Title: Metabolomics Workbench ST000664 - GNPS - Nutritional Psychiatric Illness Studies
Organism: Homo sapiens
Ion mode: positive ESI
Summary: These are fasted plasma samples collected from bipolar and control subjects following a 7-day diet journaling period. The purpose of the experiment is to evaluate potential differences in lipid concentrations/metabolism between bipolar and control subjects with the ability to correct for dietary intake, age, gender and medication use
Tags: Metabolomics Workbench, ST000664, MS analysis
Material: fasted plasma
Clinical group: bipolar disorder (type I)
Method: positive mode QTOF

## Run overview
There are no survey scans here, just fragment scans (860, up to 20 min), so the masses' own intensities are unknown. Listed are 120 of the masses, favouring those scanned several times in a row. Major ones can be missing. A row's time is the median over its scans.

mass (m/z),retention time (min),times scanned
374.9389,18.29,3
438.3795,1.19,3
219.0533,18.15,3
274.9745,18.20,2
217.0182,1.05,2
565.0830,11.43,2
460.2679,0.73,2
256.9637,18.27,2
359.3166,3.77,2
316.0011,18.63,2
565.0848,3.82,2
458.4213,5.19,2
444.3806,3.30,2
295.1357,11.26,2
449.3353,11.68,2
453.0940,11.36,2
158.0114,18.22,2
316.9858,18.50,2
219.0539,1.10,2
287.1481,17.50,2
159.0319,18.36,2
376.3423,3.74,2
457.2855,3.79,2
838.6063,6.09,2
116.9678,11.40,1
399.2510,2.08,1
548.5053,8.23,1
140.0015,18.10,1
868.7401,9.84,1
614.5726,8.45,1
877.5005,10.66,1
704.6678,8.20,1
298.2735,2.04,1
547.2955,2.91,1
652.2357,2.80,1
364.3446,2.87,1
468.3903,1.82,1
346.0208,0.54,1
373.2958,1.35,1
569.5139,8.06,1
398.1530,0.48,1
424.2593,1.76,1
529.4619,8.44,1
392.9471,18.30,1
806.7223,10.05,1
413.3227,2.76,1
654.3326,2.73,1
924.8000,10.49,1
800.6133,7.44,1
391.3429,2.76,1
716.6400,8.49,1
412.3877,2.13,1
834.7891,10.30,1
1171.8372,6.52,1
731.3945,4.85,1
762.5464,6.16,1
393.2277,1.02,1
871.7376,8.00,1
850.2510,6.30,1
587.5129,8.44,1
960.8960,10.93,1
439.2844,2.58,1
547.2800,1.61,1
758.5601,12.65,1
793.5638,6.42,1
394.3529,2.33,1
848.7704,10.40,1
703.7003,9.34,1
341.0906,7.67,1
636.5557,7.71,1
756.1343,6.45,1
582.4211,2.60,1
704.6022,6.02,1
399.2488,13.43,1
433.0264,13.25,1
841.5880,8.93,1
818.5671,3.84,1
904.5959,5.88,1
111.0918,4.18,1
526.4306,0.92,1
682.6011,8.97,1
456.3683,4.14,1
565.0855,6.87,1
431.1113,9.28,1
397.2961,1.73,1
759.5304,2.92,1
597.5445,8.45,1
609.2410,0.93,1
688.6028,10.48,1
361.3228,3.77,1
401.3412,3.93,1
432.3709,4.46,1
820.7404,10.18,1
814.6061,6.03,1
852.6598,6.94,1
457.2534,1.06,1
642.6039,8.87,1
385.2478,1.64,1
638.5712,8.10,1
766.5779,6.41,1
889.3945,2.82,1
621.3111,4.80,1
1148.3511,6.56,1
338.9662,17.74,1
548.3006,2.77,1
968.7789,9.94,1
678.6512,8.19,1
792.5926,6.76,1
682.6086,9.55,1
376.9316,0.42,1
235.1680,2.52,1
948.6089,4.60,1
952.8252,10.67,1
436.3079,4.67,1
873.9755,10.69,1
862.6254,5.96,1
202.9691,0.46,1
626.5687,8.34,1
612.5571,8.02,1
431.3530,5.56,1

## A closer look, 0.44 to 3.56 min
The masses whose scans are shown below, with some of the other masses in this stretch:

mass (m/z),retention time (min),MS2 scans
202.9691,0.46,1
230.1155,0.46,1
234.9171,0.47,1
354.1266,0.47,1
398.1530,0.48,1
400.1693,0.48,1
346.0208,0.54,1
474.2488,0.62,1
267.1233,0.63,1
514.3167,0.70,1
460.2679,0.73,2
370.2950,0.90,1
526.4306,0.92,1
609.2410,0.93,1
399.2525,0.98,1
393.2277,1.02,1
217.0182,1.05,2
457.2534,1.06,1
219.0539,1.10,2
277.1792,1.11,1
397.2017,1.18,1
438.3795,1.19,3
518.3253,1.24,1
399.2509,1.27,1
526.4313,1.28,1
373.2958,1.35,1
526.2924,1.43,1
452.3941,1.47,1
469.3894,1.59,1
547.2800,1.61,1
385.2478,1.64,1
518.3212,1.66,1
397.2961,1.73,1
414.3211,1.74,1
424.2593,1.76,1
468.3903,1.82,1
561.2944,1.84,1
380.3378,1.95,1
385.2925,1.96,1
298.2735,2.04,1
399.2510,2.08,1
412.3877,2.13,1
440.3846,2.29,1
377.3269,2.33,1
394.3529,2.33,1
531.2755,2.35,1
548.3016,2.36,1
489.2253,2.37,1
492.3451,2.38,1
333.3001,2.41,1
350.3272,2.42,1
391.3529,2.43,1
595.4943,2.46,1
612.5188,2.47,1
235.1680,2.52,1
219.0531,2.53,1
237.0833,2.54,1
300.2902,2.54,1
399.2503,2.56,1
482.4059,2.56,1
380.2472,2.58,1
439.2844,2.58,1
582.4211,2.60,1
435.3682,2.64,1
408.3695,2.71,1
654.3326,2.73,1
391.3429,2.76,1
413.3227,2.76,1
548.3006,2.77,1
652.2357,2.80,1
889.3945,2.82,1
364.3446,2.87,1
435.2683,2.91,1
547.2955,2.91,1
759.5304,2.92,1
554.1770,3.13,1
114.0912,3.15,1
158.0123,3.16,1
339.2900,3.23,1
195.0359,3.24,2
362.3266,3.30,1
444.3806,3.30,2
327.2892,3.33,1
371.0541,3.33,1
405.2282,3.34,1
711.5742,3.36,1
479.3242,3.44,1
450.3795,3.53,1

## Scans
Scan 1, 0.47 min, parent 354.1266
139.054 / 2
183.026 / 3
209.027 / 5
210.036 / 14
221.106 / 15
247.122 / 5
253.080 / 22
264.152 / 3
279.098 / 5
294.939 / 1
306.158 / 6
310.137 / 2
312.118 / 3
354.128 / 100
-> C19H20N3O2S+; most likely C19H19N3O2S as [M+H]+. No structure assigned. (p = 0.91). Class: Benzothiazepines.
Candidates for C19H19N3O2S [M+H]+, with the chance of each:
  15% O=C(O)CN1CCN(C2=Nc3ccccc3Sc3ccccc32)CC1 (in silico)
  5% CC(=O)ON1CCN(C2=Nc3ccccc3Sc3ccccc32)CC1 (in silico)
  80% not listed
Fragment ions:
  m/z 354.128 C19H20N3O2S+ (precursor)
  m/z 312.118 C17H18N3OS+ (loss of C2H2O)
  m/z 310.137 C18H20N3S+ (loss of CO2)
  m/z 279.098 C17H15N2S+ (loss of C2H5NO2)
  m/z 253.080 C15H13N2S+
  m/z 247.122 C17H15N2+
  m/z 209.027 C8H7N3O2S+•
  m/z 183.026 C12H7S+

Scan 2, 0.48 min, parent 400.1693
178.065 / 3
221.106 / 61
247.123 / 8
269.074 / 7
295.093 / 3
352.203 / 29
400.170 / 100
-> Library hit: Quetiapine Sulfoxide; C21H25N3O3S; [M+H]+; N1(C2=Nc3ccccc3[S+]([O-])c3ccccc32)CCN(CCOCCO)CC1.
Fragment ions:
  m/z 400.170 C21H26N3O3S+ (precursor)
  m/z 352.203 C21H26N3O2+ (loss of OS)
  m/z 269.074 C15H13N2OS+
  m/z 247.123 C17H15N2+
  m/z 221.106 C12H15NO3+•

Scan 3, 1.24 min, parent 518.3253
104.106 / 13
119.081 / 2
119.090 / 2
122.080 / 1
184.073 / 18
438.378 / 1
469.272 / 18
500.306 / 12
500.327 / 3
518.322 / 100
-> Level 3: LPC 18:3 | C26H48NO7P | [M+H]+.
Fragment ions:
  m/z 518.322 C26H49NO7P+ (precursor)
  m/z 469.272 C25H42O6P+
  m/z 184.073 C5H15NO4P+

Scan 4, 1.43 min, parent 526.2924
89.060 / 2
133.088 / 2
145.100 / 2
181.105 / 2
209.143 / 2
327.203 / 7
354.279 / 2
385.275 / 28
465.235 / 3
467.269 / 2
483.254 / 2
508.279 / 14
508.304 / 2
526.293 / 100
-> Composition C27H45NO7P+; not identified further. (p = 1.00). Class: Glycerophospholipids.
Fragment ions:
  m/z 526.293 C27H45NO7P+ (precursor)
  m/z 483.254 C25H40O7P+ (loss of C2H5N)
  m/z 385.275 C25H37O3+

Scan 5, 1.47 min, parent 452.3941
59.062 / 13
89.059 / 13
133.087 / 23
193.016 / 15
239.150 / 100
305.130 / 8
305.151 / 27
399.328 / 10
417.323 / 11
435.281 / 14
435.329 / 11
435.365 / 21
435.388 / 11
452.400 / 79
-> Low-mass fragments fit 133.087 C6H13O3+, 89.059 C4H9O2+, 59.062 C2H7N2+. Formula: undetermined. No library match.

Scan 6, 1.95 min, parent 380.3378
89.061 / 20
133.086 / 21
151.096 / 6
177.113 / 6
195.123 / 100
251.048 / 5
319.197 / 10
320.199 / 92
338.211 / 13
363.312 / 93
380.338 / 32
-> [M+NH4]+ of C20H42O5; probably 3,6,9,12-Tetraoxatetracosan-1-ol, CCCCCCCCCCCCOCCOCCOCCOCCO or a near isomer. (p = 0.76).
Fragment ions:
  m/z 380.338 C20H46NO5+ (precursor)
  m/z 363.312 C20H43O5+ (loss of NH3)
  m/z 195.123 C8H19O5+

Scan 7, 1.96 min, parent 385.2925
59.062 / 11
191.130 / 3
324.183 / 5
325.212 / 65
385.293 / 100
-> Comes out with scan 6, and together they fit one molecule, C20H42O5, as [M+NH4]+ there and [M+Na]+ here. So this ion is probably C20H42NaO5+.

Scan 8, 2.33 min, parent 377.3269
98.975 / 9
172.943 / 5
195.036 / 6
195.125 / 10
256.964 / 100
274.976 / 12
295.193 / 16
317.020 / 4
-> Tentative composition C21H45O5+.

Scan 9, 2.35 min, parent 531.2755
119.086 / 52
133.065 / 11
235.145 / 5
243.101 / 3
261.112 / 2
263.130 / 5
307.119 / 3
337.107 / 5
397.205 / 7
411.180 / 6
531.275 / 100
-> Tentative composition C33H39O6+. This ion alone may not settle the call. (p = 0.87).
Fragment ions:
  m/z 531.275 C33H39O6+ (precursor)
  m/z 411.180 C24H27O6+
  m/z 397.205 C24H29O5+
  m/z 337.107 C20H17O5+
  m/z 307.119 C16H19O6+
  m/z 263.130 C15H19O4+
  m/z 261.112 C15H17O4+
  m/z 243.101 C15H15O3+
  m/z 133.065 C9H9O+
  m/z 119.086 C9H11+

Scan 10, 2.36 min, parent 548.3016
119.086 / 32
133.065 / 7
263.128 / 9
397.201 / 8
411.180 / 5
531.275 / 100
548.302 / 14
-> C33H42NO6+; most likely C33H38O6 as [M+NH4]+. No structure assigned. (p = 0.90).
Fragment ions:
  m/z 548.302 C33H42NO6+ (precursor)
  m/z 531.275 C33H39O6+ (loss of NH3)
  m/z 411.180 C24H27O6+
  m/z 397.201 C24H29O5+
  m/z 263.128 C15H19O4+
  m/z 133.065 C9H9O+
  m/z 119.086 C9H11+

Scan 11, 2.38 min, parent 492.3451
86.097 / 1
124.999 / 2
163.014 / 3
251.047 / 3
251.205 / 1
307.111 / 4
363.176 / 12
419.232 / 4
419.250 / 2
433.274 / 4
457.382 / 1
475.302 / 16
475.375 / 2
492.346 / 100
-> Losses from the precursor: C3H9N to 433.274. Low-mass fragments fit 86.097 C5H12N+. Formula: undetermined. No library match.

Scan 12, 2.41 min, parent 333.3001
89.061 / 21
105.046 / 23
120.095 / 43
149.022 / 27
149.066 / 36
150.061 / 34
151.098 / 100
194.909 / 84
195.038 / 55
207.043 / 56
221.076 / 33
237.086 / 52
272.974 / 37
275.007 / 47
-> Composition C19H41O4+; not identified further. A better scan would help confirm this.

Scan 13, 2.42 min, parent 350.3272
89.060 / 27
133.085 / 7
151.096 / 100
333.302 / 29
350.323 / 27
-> [M+NH4]+ of C19H40O4; a weak lead is 2-[2-(2-tridecoxyethoxy)ethoxy]ethanol, CCCCCCCCCCCCCOCCOCCOCCO or something close to it. (p = 0.51). Class: Organooxygen compounds.
Fragment ions:
  m/z 333.302 C19H41O4+ (loss of NH3)
  m/z 151.096 C6H15O4+

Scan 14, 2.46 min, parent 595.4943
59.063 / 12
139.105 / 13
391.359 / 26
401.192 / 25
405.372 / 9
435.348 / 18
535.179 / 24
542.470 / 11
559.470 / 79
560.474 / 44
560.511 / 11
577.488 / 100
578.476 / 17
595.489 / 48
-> C36H67O6+; most likely C36H66O6 as [M+H]+. No structure assigned. (p = 0.83).
Fragment ions:
  m/z 595.489 C36H67O6+ (precursor)
  m/z 577.488 C36H65O5+ (loss of H2O)
  m/z 559.470 C36H63O4+ (loss of 2 H2O)
  m/z 542.470 C36H62O3+•
  m/z 435.348 C27H47O4+
  m/z 405.372 C27H49O2+
  m/z 391.359 C26H47O2+

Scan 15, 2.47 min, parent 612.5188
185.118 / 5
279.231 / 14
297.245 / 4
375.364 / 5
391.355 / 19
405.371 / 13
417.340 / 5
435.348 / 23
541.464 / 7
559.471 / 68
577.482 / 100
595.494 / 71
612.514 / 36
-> Appears at about the same time as scan 14, and the two masses fit one molecule, C36H66O6, as [M+H]+ there and [M+NH4]+ here. That would make the ion C36H70NO6+.
Fragment ions:
  m/z 595.494 C36H67O6+ (loss of NH3)
  m/z 577.482 C36H65O5+ (loss of H2O + NH3)
  m/z 559.471 C36H63O4+ (loss of 2 H2O + NH3)
  m/z 541.464 C36H61O3+
  m/z 375.364 C26H47O+
  m/z 297.245 C18H33O3+
  m/z 279.231 C18H31O2+
  m/z 185.118 C10H17O3+

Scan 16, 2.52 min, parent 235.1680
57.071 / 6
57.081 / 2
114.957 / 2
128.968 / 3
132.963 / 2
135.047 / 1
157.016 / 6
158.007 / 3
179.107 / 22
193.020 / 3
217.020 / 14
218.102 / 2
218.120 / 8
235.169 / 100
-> [M+H]+ of C15H22O2; a weak lead is 3,5-Ditert-butyl-4-hydroxybenzaldehyde, CC(C)(C)c1cc(C=O)cc(C(C)(C)C)c1O or something close to it.

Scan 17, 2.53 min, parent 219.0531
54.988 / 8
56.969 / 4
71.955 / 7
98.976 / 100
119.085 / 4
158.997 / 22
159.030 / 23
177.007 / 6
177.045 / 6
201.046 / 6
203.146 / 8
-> Reads as metal adduct ion. (p = 0.60)

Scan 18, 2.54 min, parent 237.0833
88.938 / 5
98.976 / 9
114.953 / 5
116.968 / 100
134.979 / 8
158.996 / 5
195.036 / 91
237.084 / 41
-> Reads as inorganic or metal-containing ion. (p = 0.93)

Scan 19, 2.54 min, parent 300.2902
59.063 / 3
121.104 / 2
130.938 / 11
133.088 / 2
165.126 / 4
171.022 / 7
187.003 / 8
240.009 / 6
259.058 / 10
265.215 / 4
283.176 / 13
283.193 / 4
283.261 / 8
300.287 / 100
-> Formula: undetermined. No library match.

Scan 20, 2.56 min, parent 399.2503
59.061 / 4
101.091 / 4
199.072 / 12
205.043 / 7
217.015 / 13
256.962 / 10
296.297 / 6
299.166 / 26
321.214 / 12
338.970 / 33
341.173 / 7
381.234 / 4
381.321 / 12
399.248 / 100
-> Tentative composition C18H40O7P+.

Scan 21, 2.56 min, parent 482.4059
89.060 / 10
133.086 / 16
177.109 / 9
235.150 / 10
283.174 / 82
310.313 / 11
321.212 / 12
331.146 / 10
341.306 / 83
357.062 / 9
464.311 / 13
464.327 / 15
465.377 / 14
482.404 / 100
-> C25H56NO7+; most likely C25H52O7 as [M+NH4]+. No structure assigned.

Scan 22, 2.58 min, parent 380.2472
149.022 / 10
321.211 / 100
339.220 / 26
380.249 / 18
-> Ranked ion formulas (unconfirmed): C18H38NO5S+ 0.39. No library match.

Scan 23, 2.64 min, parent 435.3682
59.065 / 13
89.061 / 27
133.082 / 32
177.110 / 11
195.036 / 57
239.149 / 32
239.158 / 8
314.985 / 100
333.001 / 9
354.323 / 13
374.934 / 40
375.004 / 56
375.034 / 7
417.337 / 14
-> Tentative composition C24H51O6+. A better scan would help confirm this.

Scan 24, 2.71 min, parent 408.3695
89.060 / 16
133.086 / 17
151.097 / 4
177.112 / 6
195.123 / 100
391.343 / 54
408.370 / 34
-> [M+NH4]+ of C22H46O5; a weak lead is 2-[2-[2-(2-tetradecoxyethoxy)ethoxy]ethoxy]ethanol, CCCCCCCCCCCCCCOCCOCCOCCOCCO or something close to it. (p = 0.51). Class: Organooxygen compounds.
Fragment ions:
  m/z 408.370 C22H50NO5+ (precursor)
  m/z 391.343 C22H47O5+ (loss of NH3)
  m/z 195.123 C8H19O5+
  m/z 151.097 C6H15O4+

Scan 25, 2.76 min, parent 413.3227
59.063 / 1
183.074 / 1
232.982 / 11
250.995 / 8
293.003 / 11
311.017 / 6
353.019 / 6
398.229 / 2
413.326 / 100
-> Appears at about the same time as scan 24, and together they fit one molecule, C22H46O5, as [M+NH4]+ there and [M+Na]+ here. The ion is then C22H46NaO5+.

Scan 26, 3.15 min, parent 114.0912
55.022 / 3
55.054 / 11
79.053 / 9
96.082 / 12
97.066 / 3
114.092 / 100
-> C6H12NO+; most likely C6H11NO as [M+H]+. No structure assigned. (p = 0.92).
Candidates for C6H11NO [M+H]+, with the chance of each:
  32% Caprolactam, OC1=NCCCCC1
  11% Cyclohexanone oxime, ON=C1CCCCC1
  57% not listed
Fragment ions:
  m/z 114.092 C6H12NO+ (precursor)
  m/z 96.082 C6H10N+ (loss of H2O)
  m/z 55.054 C4H7+ (loss of C2H5NO)

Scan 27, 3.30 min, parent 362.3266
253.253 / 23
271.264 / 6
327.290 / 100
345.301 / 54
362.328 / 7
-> Likely the lipid MG 17:0 (C20H40O4, [M+NH4]+). (p = 0.83).
Fragment ions:
  m/z 362.328 C20H44NO4+ (precursor)
  m/z 345.301 C20H41O4+ (loss of NH3)
  m/z 327.290 C20H39O3+ (loss of H2O + NH3)
  m/z 271.264 C17H35O2+ (loss of C3H9NO2)
  m/z 253.253 C17H33O+

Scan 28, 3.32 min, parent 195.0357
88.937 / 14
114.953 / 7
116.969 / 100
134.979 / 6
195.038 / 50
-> Reads as inorganic or metal-containing ion. (p = 0.80)

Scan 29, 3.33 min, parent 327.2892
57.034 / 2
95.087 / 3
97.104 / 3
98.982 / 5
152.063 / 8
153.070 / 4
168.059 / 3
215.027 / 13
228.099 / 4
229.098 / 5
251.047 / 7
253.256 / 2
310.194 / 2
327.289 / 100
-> Composition C20H39O3+; not identified further. This ion alone may not settle the call.

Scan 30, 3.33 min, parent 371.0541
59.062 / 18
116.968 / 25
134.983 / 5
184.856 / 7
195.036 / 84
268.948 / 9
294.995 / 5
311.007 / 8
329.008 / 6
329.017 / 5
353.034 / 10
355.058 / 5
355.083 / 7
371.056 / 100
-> Reads as metal adduct ion. A better scan would help confirm this. (p = 0.74)

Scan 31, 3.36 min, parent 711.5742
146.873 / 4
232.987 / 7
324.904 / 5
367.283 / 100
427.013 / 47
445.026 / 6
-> Appears at about the same time as scan 27, and together they fit one molecule, C20H40O4, as [M+NH4]+ there and [2M+Na]+ here. The ion is then C40H80NaO8+.

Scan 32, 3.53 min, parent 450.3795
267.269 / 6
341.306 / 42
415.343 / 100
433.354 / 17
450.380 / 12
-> [M+NH4]+ of C24H48O6; a weak lead is 3-(2,3-Dihydroxypropoxy)-2-hydroxypropyl stearate, CCCCCCCCCCCCCCCCCC(=O)OCC(O)COCC(O)CO or something close to it. (p = 0.65). Class: Glycerolipids.
Fragment ions:
  m/z 450.380 C24H52NO6+ (precursor)
  m/z 433.354 C24H49O6+ (loss of NH3)
  m/z 415.343 C24H47O5+ (loss of H2O + NH3)
  m/z 341.306 C21H41O3+

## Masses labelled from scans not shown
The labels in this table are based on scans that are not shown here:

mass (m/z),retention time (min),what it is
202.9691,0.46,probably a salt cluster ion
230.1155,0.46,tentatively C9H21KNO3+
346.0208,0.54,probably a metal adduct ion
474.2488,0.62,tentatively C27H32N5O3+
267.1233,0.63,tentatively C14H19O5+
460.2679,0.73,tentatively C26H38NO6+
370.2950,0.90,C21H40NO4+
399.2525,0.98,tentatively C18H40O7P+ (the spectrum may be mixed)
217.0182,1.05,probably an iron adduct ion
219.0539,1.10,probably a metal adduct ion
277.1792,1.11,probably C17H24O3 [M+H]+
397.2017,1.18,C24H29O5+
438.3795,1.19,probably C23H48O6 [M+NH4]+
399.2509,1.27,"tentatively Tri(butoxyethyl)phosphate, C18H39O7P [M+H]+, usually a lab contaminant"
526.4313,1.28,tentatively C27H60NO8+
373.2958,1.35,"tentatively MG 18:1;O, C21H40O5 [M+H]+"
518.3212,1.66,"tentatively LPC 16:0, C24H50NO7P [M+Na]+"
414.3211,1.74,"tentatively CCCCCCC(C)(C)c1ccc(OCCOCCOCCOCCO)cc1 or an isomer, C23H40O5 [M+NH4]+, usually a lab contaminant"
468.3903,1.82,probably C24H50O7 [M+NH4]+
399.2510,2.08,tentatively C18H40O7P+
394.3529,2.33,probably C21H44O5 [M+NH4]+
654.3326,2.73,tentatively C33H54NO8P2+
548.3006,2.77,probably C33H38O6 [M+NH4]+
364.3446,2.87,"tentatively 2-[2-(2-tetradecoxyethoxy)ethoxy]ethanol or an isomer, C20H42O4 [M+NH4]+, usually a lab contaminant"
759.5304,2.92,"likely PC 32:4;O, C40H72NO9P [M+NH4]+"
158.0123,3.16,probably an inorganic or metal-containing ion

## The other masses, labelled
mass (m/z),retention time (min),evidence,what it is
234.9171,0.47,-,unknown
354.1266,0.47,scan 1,probably C19H19N3O2S [M+H]+
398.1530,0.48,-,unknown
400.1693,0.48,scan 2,"putatively Quetiapine Sulfoxide, C21H25N3O3S [M+H]+"
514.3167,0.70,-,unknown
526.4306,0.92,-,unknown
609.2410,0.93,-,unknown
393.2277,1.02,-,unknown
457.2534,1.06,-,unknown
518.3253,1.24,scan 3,"LPC 18:3, C26H48NO7P [M+H]+"
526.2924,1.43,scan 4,C27H45NO7P+
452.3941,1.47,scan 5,unknown
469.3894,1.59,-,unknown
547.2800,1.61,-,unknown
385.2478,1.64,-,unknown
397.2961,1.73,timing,"probably [M+H]+ of the molecule that gives 414.3211 (tentatively CCCCCCC(C)(C)c1ccc(OCCOCCOCCOCCO)cc1 or an isomer), usually a lab contaminant"
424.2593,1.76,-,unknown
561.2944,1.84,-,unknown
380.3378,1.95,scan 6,"likely 3,6,9,12-Tetraoxatetracosan-1-ol or an isomer, C20H42O5 [M+NH4]+, usually a lab contaminant"
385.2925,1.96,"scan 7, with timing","probably [M+Na]+ of the molecule that gives 380.3378 (likely 3,6,9,12-Tetraoxatetracosan-1-ol or an isomer), usually a lab contaminant"
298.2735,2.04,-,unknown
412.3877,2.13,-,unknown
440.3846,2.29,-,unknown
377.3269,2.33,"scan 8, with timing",probably [M+H]+ of the molecule that gives 394.3529 (C21H44O5)
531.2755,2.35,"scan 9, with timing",probably [M+H]+ of the molecule that gives 548.3016 (C33H38O6)
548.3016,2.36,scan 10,probably C33H38O6 [M+NH4]+
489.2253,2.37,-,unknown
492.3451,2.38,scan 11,unknown
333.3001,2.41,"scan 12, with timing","probably [M+H]+ of the molecule that gives 350.3272 (tentatively 2-[2-(2-tridecoxyethoxy)ethoxy]ethanol or an isomer), usually a lab contaminant"
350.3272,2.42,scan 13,"tentatively 2-[2-(2-tridecoxyethoxy)ethoxy]ethanol or an isomer, C19H40O4 [M+NH4]+, usually a lab contaminant"
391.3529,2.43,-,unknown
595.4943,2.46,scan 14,probably C36H66O6 [M+H]+
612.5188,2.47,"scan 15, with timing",probably [M+NH4]+ of the molecule that gives 595.4943 (C36H66O6)
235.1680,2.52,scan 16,"tentatively 3,5-Ditert-butyl-4-hydroxybenzaldehyde or an isomer, C15H22O2 [M+H]+, usually a lab contaminant"
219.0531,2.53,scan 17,probably a metal adduct ion
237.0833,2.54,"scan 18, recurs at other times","probably an inorganic or metal-containing ion (perhaps background, or a peak's tail)"
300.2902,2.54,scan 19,unknown
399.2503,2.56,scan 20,tentatively C18H40O7P+
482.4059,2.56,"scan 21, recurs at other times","probably C25H52O7 [M+NH4]+ (perhaps background, or a peak's tail)"
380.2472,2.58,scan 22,unknown
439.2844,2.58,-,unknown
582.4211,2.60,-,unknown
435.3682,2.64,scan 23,tentatively C24H51O6+
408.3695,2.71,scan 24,"tentatively 2-[2-[2-(2-tetradecoxyethoxy)ethoxy]ethoxy]ethanol or an isomer, C22H46O5 [M+NH4]+, usually a lab contaminant"
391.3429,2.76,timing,"probably [M+H]+ of the molecule that gives 408.3695 (C22H46O5), usually a lab contaminant"
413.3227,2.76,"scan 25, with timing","probably [M+Na]+ of the molecule that gives 408.3695 (C22H46O5), usually a lab contaminant"
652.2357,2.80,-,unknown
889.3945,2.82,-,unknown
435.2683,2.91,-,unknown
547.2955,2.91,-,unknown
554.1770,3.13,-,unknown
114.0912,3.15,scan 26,probably C6H11NO [M+H]+
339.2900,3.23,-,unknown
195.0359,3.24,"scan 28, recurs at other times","probably an inorganic or metal-containing ion (perhaps background, or a peak's tail)"
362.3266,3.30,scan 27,"likely MG 17:0, C20H40O4 [M+NH4]+"
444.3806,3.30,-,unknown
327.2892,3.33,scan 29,probably C20H39O3+
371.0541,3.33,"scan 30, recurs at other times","probably a metal adduct ion (perhaps background, or a peak's tail)"
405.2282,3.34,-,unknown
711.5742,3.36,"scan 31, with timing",probably [2M+Na]+ of the molecule that gives 362.3266 (likely MG 17:0)
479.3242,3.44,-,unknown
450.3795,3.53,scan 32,"tentatively 3-(2,3-Dihydroxypropoxy)-2-hydroxypropyl stearate or an isomer, C24H48O6 [M+NH4]+, usually a lab contaminant"

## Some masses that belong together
- At 1.74 min, 2 masses probably come from one molecule, tentatively CCCCCCC(C)(C)c1ccc(OCCOCCOCCOCCO)cc1 or an isomer (C23H40O5), usually a lab contaminant: 414.3211 [M+NH4]+ and 397.2961 [M+H]+.
- At 1.95 min, 2 masses probably come from one molecule, likely 3,6,9,12-Tetraoxatetracosan-1-ol or an isomer (C20H42O5), usually a lab contaminant: 380.3378 [M+NH4]+ and 385.2925 [M+Na]+.
- At 2.33 min, 2 masses probably come from one molecule, C21H44O5: 394.3529 [M+NH4]+ and 377.3269 [M+H]+.
- At 2.36 min, 2 masses probably come from one molecule, C33H38O6: 548.3016 [M+NH4]+ and 531.2755 [M+H]+.
- At 2.42 min, 2 masses probably come from one molecule, tentatively 2-[2-(2-tridecoxyethoxy)ethoxy]ethanol or an isomer (C19H40O4), usually a lab contaminant: 350.3272 [M+NH4]+ and 333.3001 [M+H]+.
- At 2.46 min, 2 masses probably come from one molecule, C36H66O6: 595.4943 [M+H]+ and 612.5188 [M+NH4]+.
- At 2.71 min, 3 masses probably come from one molecule, tentatively 2-[2-[2-(2-tetradecoxyethoxy)ethoxy]ethoxy]ethanol or an isomer (C22H46O5), usually a lab contaminant: 408.3695 [M+NH4]+, 391.3429 [M+H]+ and 413.3227 [M+Na]+.
- At 3.30 min, 2 masses probably come from one molecule, likely MG 17:0 (C20H40O4): 362.3266 [M+NH4]+ and 711.5742 [2M+Na]+.